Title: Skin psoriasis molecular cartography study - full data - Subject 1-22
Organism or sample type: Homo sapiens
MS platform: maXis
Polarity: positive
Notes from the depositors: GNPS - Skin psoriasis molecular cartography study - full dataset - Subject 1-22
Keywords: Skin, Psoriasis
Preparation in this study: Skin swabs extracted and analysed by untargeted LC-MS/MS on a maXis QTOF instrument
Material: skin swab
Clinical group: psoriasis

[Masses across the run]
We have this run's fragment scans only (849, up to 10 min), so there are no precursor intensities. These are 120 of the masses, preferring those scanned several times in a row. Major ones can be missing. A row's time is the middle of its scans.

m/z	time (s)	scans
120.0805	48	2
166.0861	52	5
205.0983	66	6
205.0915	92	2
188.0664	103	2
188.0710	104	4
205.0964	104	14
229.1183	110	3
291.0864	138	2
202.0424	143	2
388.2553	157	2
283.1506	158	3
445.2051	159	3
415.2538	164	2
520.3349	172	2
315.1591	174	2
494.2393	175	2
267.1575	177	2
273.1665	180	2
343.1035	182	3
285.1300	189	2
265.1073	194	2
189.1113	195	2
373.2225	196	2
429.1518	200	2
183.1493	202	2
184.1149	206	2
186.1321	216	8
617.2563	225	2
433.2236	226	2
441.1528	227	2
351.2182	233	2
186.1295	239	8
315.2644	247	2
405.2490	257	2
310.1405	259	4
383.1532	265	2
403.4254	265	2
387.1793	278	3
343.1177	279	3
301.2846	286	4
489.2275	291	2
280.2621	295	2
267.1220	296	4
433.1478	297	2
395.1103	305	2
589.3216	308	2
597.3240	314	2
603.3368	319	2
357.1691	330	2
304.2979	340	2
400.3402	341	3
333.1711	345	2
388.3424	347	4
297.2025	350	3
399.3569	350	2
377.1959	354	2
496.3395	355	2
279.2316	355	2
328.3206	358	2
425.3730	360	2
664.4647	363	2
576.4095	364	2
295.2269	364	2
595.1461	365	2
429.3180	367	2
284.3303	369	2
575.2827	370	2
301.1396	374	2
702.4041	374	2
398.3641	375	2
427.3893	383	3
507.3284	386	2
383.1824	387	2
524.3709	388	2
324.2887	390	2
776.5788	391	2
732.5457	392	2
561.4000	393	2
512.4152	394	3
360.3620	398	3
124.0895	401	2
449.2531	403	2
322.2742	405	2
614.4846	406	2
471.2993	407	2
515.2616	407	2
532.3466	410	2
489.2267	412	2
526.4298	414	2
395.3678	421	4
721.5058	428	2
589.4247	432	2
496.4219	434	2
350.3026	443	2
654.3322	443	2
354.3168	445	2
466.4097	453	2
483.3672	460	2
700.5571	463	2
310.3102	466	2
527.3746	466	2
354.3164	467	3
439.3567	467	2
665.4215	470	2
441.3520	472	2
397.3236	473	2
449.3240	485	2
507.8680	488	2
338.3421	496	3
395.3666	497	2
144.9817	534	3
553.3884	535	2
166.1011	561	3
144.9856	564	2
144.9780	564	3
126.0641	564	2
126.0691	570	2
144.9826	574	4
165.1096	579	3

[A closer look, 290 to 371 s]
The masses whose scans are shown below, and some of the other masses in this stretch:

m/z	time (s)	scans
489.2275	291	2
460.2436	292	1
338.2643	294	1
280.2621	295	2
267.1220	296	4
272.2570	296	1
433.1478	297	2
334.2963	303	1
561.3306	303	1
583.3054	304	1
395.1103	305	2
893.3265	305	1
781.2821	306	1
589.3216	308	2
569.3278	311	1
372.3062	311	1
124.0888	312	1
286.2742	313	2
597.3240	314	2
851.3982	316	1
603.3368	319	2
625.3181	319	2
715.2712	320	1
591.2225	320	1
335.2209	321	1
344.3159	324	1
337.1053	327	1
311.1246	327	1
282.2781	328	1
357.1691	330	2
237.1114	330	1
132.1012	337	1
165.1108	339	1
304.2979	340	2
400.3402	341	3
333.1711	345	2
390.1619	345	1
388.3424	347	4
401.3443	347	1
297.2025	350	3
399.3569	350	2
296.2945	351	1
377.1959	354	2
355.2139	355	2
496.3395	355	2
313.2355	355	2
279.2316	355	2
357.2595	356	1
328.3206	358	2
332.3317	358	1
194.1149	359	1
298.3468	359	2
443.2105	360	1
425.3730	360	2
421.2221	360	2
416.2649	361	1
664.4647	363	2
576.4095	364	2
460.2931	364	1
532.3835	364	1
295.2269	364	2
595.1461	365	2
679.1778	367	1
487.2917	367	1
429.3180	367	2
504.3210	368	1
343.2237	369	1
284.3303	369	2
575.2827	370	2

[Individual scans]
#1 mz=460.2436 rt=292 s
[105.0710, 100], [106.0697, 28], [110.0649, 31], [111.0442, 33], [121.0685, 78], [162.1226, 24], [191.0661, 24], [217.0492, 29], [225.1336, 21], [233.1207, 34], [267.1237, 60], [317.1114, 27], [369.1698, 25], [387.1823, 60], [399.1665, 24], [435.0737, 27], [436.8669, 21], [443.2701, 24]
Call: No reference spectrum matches. No confident formula. By mass alone: 162.1226 C6H16N3O2+, 105.0710 C8H9+.

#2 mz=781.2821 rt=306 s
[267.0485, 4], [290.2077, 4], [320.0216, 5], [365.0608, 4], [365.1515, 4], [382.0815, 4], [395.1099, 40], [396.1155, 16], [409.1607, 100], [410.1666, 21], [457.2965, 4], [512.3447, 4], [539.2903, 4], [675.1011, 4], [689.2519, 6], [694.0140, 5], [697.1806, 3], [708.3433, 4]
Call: Tentative composition C42H46NaO13+.
Annotated peaks: 689.2519 C36H42NaO12+

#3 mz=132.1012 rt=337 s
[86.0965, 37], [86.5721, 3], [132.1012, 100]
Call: C6H14NO2+; most likely C6H13NO2 as [M+H]+. No structure assigned. A better scan would help confirm this.
Annotated peaks: 132.1012 C6H14NO2+ (precursor) | 86.0965 C5H12N+
Chance of each structure for C6H13NO2 [M+H]+: 10% Leucine, CC(C)CC(N)C(=O)O | 5% Isoleucine, CCC(C)C(N)C(=O)O | 85% other

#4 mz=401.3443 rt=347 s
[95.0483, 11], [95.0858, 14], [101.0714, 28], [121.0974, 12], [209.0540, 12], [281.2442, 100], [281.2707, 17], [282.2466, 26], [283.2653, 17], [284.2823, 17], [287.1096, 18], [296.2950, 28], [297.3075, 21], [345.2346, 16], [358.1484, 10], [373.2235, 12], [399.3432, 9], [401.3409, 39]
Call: Tentative composition C23H46NO4+. What was isolated is the M+1 isotope of that ion.

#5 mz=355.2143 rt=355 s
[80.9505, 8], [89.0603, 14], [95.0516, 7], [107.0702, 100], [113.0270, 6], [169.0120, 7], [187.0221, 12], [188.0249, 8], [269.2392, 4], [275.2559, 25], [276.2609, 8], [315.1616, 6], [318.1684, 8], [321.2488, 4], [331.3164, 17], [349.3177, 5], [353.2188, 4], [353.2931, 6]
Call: C16H35O6S+; most likely C16H34O6S as [M+H]+. No structure assigned. A better scan would help confirm this.
Annotated peaks: 275.2559 C16H35O3+ | 107.0702 C4H11O3+ | 89.0603 C4H9O2+
Chance of each structure for C16H34O6S [M+H]+: 29% 2-(2-dodecoxyethoxy)ethyl hydrogen sulfate, CCCCCCCCCCCCOCCOCCOS(=O)(=O)O | 9% dodecyl 2-(2-hydroxyethoxy)ethyl sulfate, CCCCCCCCCCCCOS(=O)(=O)OCCOCCO | 62% other

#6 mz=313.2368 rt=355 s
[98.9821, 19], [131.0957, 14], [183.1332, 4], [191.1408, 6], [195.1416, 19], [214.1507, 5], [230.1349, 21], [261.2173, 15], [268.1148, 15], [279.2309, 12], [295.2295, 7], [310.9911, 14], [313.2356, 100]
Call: Tentative composition C18H33O4+.

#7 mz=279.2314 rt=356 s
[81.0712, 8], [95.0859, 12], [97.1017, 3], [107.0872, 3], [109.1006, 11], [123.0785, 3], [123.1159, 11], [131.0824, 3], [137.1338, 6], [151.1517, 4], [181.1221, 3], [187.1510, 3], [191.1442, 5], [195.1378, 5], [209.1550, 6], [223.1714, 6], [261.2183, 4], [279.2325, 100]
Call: Ion formula C18H31O2+; adduct and structure open. Likely class: Fatty Acyls.
Annotated peaks: 279.2325 C18H31O2+ (precursor) | 209.1550 C13H21O2+ | 195.1378 C12H19O2+ | 191.1442 C13H19O+ | 181.1221 C11H17O2+ | 123.1159 C9H15+ | 109.1006 C8H13+ | 97.1017 C7H13+ | 95.0859 C7H11+

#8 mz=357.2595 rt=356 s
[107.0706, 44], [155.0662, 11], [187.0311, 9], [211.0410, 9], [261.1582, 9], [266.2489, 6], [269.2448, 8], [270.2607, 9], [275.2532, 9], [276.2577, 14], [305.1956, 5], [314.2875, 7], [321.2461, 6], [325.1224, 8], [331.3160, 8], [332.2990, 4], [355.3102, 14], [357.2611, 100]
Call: Ion formula C18H38NaO5+; adduct and structure open. This ion alone may not settle the call.

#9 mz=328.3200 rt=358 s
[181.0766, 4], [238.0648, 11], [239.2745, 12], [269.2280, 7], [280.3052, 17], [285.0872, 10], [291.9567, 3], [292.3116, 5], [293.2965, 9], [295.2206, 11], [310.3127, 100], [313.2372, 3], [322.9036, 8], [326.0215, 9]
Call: Ion formula C20H42NO2+; adduct and structure open.

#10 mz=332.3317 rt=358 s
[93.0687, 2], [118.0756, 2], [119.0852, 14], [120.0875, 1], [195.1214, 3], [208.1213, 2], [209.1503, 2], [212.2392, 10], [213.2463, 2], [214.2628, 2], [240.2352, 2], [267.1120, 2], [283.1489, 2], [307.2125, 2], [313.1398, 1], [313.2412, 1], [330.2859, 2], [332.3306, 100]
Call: Ion formula C23H42N+; adduct and structure open.

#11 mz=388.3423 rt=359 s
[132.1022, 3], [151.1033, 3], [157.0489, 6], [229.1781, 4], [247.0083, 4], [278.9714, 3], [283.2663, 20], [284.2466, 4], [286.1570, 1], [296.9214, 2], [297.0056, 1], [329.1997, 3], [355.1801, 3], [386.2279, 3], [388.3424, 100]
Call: Tentative composition C22H46NO4+. A better scan would help confirm this.

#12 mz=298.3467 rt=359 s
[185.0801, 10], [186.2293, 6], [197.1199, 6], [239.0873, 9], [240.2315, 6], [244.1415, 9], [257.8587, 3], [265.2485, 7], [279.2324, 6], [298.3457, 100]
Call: Tentative composition C20H44N+.

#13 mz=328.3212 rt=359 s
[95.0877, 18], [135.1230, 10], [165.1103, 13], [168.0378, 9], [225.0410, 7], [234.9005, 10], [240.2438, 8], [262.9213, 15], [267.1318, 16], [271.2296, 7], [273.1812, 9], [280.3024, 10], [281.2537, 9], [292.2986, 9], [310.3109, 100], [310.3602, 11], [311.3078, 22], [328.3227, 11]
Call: Ion formula C20H42NO2+; adduct and structure open.

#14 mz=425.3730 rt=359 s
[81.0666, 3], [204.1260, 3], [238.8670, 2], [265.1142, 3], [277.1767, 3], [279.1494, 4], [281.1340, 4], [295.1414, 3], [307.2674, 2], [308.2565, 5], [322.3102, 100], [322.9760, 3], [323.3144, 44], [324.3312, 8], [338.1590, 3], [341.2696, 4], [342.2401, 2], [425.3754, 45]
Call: [M+H]+ of C25H48N2O3; a weak lead is CCCCCCCCC=CCCCCCCCC(=O)NCCC[N+](C)(C)CC(=O)[O-] or something close to it. A better scan would help confirm this.
Annotated peaks: 425.3754 C25H49N2O3+ (precursor) | 322.3102 C21H40NO+ | 308.2565 C19H34NO2+

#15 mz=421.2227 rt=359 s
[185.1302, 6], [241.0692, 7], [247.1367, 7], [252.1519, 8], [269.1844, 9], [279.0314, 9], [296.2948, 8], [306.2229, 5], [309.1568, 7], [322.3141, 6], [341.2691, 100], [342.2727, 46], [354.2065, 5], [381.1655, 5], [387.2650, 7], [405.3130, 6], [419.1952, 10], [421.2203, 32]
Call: Tentative composition C18H38NaO7S+.

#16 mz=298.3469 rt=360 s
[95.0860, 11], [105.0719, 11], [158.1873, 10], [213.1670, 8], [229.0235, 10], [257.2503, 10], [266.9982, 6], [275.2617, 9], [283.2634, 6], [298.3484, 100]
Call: Tentative composition C20H44N+.

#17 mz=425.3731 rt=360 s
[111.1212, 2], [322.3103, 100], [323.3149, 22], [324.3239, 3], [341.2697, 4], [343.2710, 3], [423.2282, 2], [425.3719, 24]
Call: [M+H]+ of C25H48N2O3; a weak lead is CCCCCCCCC=CCCCCCCCC(=O)NCCC[N+](C)(C)CC(=O)[O-] or something close to it.
Annotated peaks: 425.3719 C25H49N2O3+ (precursor) | 322.3103 C21H40NO+

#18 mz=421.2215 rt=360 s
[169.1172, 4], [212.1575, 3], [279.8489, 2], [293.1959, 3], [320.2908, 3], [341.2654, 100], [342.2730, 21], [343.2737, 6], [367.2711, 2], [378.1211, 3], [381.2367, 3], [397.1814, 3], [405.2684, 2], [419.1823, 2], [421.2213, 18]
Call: Likely 2-[2-(2-dodecoxyethoxy)ethoxy]ethyl hydrogen sulfate, CCCCCCCCCCCCOCCOCCOCCOS(=O)(=O)O or a close isomer (C18H38O7S, [M+Na]+).
Annotated peaks: 421.2213 C18H38NaO7S+ (precursor) | 341.2654 C18H38NaO4+

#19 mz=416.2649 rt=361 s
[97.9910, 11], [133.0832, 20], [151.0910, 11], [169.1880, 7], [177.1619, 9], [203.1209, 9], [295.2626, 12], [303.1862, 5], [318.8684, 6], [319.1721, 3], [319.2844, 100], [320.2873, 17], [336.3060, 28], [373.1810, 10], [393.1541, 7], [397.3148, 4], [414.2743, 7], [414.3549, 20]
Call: Elutes with scan 18, and together they fit one molecule, C18H38O7S, as [M+Na]+ there and [M+NH4]+ here. Likely 2-[2-(2-dodecoxyethoxy)ethoxy]ethyl hydrogen sulfate, CCCCCCCCCCCCOCCOCCOCCOS(=O)(=O)O or a close isomer (C18H38O7S, [M+NH4]+). A better scan would help confirm this.
Annotated peaks: 319.2844 C18H39O4+

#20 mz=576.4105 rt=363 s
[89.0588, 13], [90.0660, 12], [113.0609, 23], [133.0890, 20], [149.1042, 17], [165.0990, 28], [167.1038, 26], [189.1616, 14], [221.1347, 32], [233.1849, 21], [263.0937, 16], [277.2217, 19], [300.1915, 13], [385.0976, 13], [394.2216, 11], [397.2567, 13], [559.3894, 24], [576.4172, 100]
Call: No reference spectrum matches. No confident formula. By mass alone: 113.0609 C6H9O2+, 89.0588 C4H9O2+.

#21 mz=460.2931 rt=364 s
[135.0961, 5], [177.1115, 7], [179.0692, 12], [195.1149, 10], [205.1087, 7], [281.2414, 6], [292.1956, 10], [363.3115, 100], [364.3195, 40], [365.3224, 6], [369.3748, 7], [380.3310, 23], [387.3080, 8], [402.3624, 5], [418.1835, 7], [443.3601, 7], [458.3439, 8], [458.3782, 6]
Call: [M+NH4]+ of C20H42O8S; a weak lead is CCCCCCCCCCCCOCCOCCOCCOCCOS(=O)(=O)O or something close to it. A better scan would help confirm this.
Annotated peaks: 363.3115 C20H43O5+ | 179.0692 C10H11O3+ | 177.1115 C8H17O4+

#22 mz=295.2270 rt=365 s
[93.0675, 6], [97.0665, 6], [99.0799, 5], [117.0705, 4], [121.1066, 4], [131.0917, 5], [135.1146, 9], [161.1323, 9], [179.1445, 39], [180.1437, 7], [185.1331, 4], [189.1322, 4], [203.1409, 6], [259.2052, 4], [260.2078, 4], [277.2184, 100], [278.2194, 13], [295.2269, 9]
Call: Ion formula C18H31O3+; adduct and structure open. A better scan would help confirm this.

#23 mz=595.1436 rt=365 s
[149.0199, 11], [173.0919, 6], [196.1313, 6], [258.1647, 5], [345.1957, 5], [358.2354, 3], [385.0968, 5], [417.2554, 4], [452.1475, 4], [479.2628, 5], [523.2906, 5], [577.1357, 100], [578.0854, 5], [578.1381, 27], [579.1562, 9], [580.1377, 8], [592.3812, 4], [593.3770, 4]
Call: Tentative composition C30H27O13+. A better scan would help confirm this.
Annotated peaks: 577.1357 C30H25O12+

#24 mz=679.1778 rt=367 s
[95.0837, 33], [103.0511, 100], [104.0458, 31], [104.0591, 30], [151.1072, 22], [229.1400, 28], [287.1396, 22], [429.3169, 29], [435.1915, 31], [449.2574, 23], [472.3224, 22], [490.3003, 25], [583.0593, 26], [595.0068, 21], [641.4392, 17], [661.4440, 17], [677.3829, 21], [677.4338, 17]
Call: Tentative composition C36H32NaO12+.

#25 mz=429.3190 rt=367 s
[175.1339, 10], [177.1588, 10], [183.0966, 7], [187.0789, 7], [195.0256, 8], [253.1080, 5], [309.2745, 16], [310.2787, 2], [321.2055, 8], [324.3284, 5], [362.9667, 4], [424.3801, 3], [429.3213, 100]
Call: Ion formula C22H46NaO6+; adduct and structure open. This ion alone may not settle the call.

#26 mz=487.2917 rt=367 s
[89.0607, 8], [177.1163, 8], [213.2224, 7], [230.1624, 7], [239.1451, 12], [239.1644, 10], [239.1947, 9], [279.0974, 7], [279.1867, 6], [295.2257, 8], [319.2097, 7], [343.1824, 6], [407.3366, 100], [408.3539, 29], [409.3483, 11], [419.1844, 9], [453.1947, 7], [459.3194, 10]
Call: Tentative composition C22H47O9S+. A better scan would help confirm this.
Annotated peaks: 407.3366 C22H47O6+ | 319.2097 C16H31O6+ | 239.1644 C14H23O3+ | 239.1451 C14H23OS+ | 213.2224 C14H29O+ | 89.0607 C4H9O2+
Chance of each structure for C22H46O9S [M+H]+: 27% C12-alkyl-5-ethoxy-sulfate, CCCCCCCCCCCCOCCOCCOCCOCCOCCOS(=O)(=O)O | 73% other

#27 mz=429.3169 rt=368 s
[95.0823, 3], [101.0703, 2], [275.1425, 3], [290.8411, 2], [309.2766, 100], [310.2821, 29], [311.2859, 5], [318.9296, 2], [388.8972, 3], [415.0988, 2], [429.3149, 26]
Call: [M+Na]+ of C22H46O6; a weak lead is Laureth-5, CCCCCCCCCCCCOCCOCCOCCOCCOCCO or something close to it. This ion alone may not settle the call.

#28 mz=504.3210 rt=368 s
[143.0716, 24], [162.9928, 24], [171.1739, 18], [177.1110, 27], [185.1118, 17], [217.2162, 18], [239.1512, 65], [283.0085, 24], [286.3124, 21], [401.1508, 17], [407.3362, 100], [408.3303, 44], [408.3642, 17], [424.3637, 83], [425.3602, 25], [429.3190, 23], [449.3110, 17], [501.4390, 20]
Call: Tentative composition C22H50NO9S+. A better scan would help confirm this.
Annotated peaks: 408.3303 C21H46NO6+ | 407.3362 C22H47O6+ | 286.3124 C18H40NO+ | 239.1512 C13H21NO3+• | 217.2162 C13H29O2+ | 177.1110 C8H17O4+ | 171.1739 C11H23O+

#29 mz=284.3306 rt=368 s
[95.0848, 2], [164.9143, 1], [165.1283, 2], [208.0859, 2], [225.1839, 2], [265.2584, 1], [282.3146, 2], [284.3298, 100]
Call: Tentative composition C19H42N+.

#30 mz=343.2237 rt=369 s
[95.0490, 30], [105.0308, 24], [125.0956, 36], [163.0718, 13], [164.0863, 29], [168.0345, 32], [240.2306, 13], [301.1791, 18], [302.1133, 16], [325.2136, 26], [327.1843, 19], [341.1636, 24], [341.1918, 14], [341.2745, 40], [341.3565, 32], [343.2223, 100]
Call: Tentative composition C20H32NaO3+. This ion alone may not settle the call.

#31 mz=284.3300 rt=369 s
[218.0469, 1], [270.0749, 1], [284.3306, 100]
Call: Tentative composition C19H42N+. A better scan would help confirm this.

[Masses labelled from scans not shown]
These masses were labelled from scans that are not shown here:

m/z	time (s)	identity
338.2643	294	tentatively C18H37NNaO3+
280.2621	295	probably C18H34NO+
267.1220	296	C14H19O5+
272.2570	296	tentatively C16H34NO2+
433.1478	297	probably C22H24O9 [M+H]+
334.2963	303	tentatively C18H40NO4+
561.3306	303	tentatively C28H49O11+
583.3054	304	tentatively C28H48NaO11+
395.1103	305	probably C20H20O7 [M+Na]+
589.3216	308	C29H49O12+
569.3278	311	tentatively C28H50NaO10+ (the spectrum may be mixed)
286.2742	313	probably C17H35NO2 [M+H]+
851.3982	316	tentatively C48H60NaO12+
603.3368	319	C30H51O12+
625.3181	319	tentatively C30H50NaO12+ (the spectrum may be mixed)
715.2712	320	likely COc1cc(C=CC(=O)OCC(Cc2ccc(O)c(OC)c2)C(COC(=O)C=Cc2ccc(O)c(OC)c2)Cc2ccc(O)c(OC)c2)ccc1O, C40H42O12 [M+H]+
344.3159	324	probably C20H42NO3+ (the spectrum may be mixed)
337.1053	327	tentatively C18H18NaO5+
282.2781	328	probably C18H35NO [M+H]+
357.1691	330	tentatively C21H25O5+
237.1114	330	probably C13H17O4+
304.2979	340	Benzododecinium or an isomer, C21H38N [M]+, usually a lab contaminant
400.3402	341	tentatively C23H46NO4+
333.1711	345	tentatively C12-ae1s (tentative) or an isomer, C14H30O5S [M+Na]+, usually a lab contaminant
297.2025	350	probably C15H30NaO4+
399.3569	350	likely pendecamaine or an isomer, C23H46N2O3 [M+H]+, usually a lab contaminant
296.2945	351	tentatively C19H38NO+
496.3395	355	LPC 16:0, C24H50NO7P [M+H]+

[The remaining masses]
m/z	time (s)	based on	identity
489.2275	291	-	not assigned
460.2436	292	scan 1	not assigned
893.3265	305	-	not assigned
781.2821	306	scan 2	tentatively C42H46NaO13+
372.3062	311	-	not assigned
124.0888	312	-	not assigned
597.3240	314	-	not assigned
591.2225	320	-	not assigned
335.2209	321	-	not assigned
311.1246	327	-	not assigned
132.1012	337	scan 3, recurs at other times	probably C6H13NO2 [M+H]+ (perhaps background, or a peak's tail)
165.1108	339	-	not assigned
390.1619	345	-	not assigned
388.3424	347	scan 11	tentatively C22H46NO4+
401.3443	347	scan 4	perhaps an isotope peak of C23H46NO4+
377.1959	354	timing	probably [M+Na]+ of the molecule that gives 355.2139 (C16H34O6S)
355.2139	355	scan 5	probably C16H34O6S [M+H]+
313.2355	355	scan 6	tentatively C18H33O4+
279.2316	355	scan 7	C18H31O2+
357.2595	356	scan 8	probably C18H38NaO5+
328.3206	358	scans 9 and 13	probably C20H42NO2+
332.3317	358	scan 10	probably C23H42N+
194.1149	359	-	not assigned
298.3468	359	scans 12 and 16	tentatively C20H44N+
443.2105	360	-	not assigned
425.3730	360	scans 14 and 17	tentatively CCCCCCCCC=CCCCCCCCC(=O)NCCC[N+](C)(C)CC(=O)[O-] or an isomer, C25H48N2O3 [M+H]+, usually a lab contaminant
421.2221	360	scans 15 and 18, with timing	probably [M+Na]+ of the molecule that gives 416.2649 (C18H38O7S), usually a lab contaminant
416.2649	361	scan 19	likely 2-[2-(2-dodecoxyethoxy)ethoxy]ethyl hydrogen sulfate or an isomer, C18H38O7S [M+NH4]+, usually a lab contaminant
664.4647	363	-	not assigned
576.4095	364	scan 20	not assigned
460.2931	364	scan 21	tentatively CCCCCCCCCCCCOCCOCCOCCOCCOS(=O)(=O)O or an isomer, C20H42O8S [M+NH4]+, usually a lab contaminant
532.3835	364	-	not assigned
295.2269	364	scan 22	probably C18H31O3+
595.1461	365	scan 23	tentatively C30H27O13+
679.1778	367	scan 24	tentatively C36H32NaO12+
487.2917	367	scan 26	tentatively C22H47O9S+
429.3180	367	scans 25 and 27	tentatively Laureth-5 or an isomer, C22H46O6 [M+Na]+, usually a lab contaminant
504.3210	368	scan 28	tentatively C22H50NO9S+, in a PEG-type series, so probably a contaminant
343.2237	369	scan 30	tentatively C20H32NaO3+
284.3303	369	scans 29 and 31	tentatively C19H42N+
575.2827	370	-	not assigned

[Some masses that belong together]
- At 355 s, 2 masses probably come from one molecule, C16H34O6S: 355.2139 [M+H]+ and 377.1959 [M+Na]+.
- At 361 s, 2 masses probably come from one molecule, likely 2-[2-(2-dodecoxyethoxy)ethoxy]ethyl hydrogen sulfate or an isomer (C18H38O7S), usually a lab contaminant: 416.2649 [M+NH4]+ and 421.2221 [M+Na]+.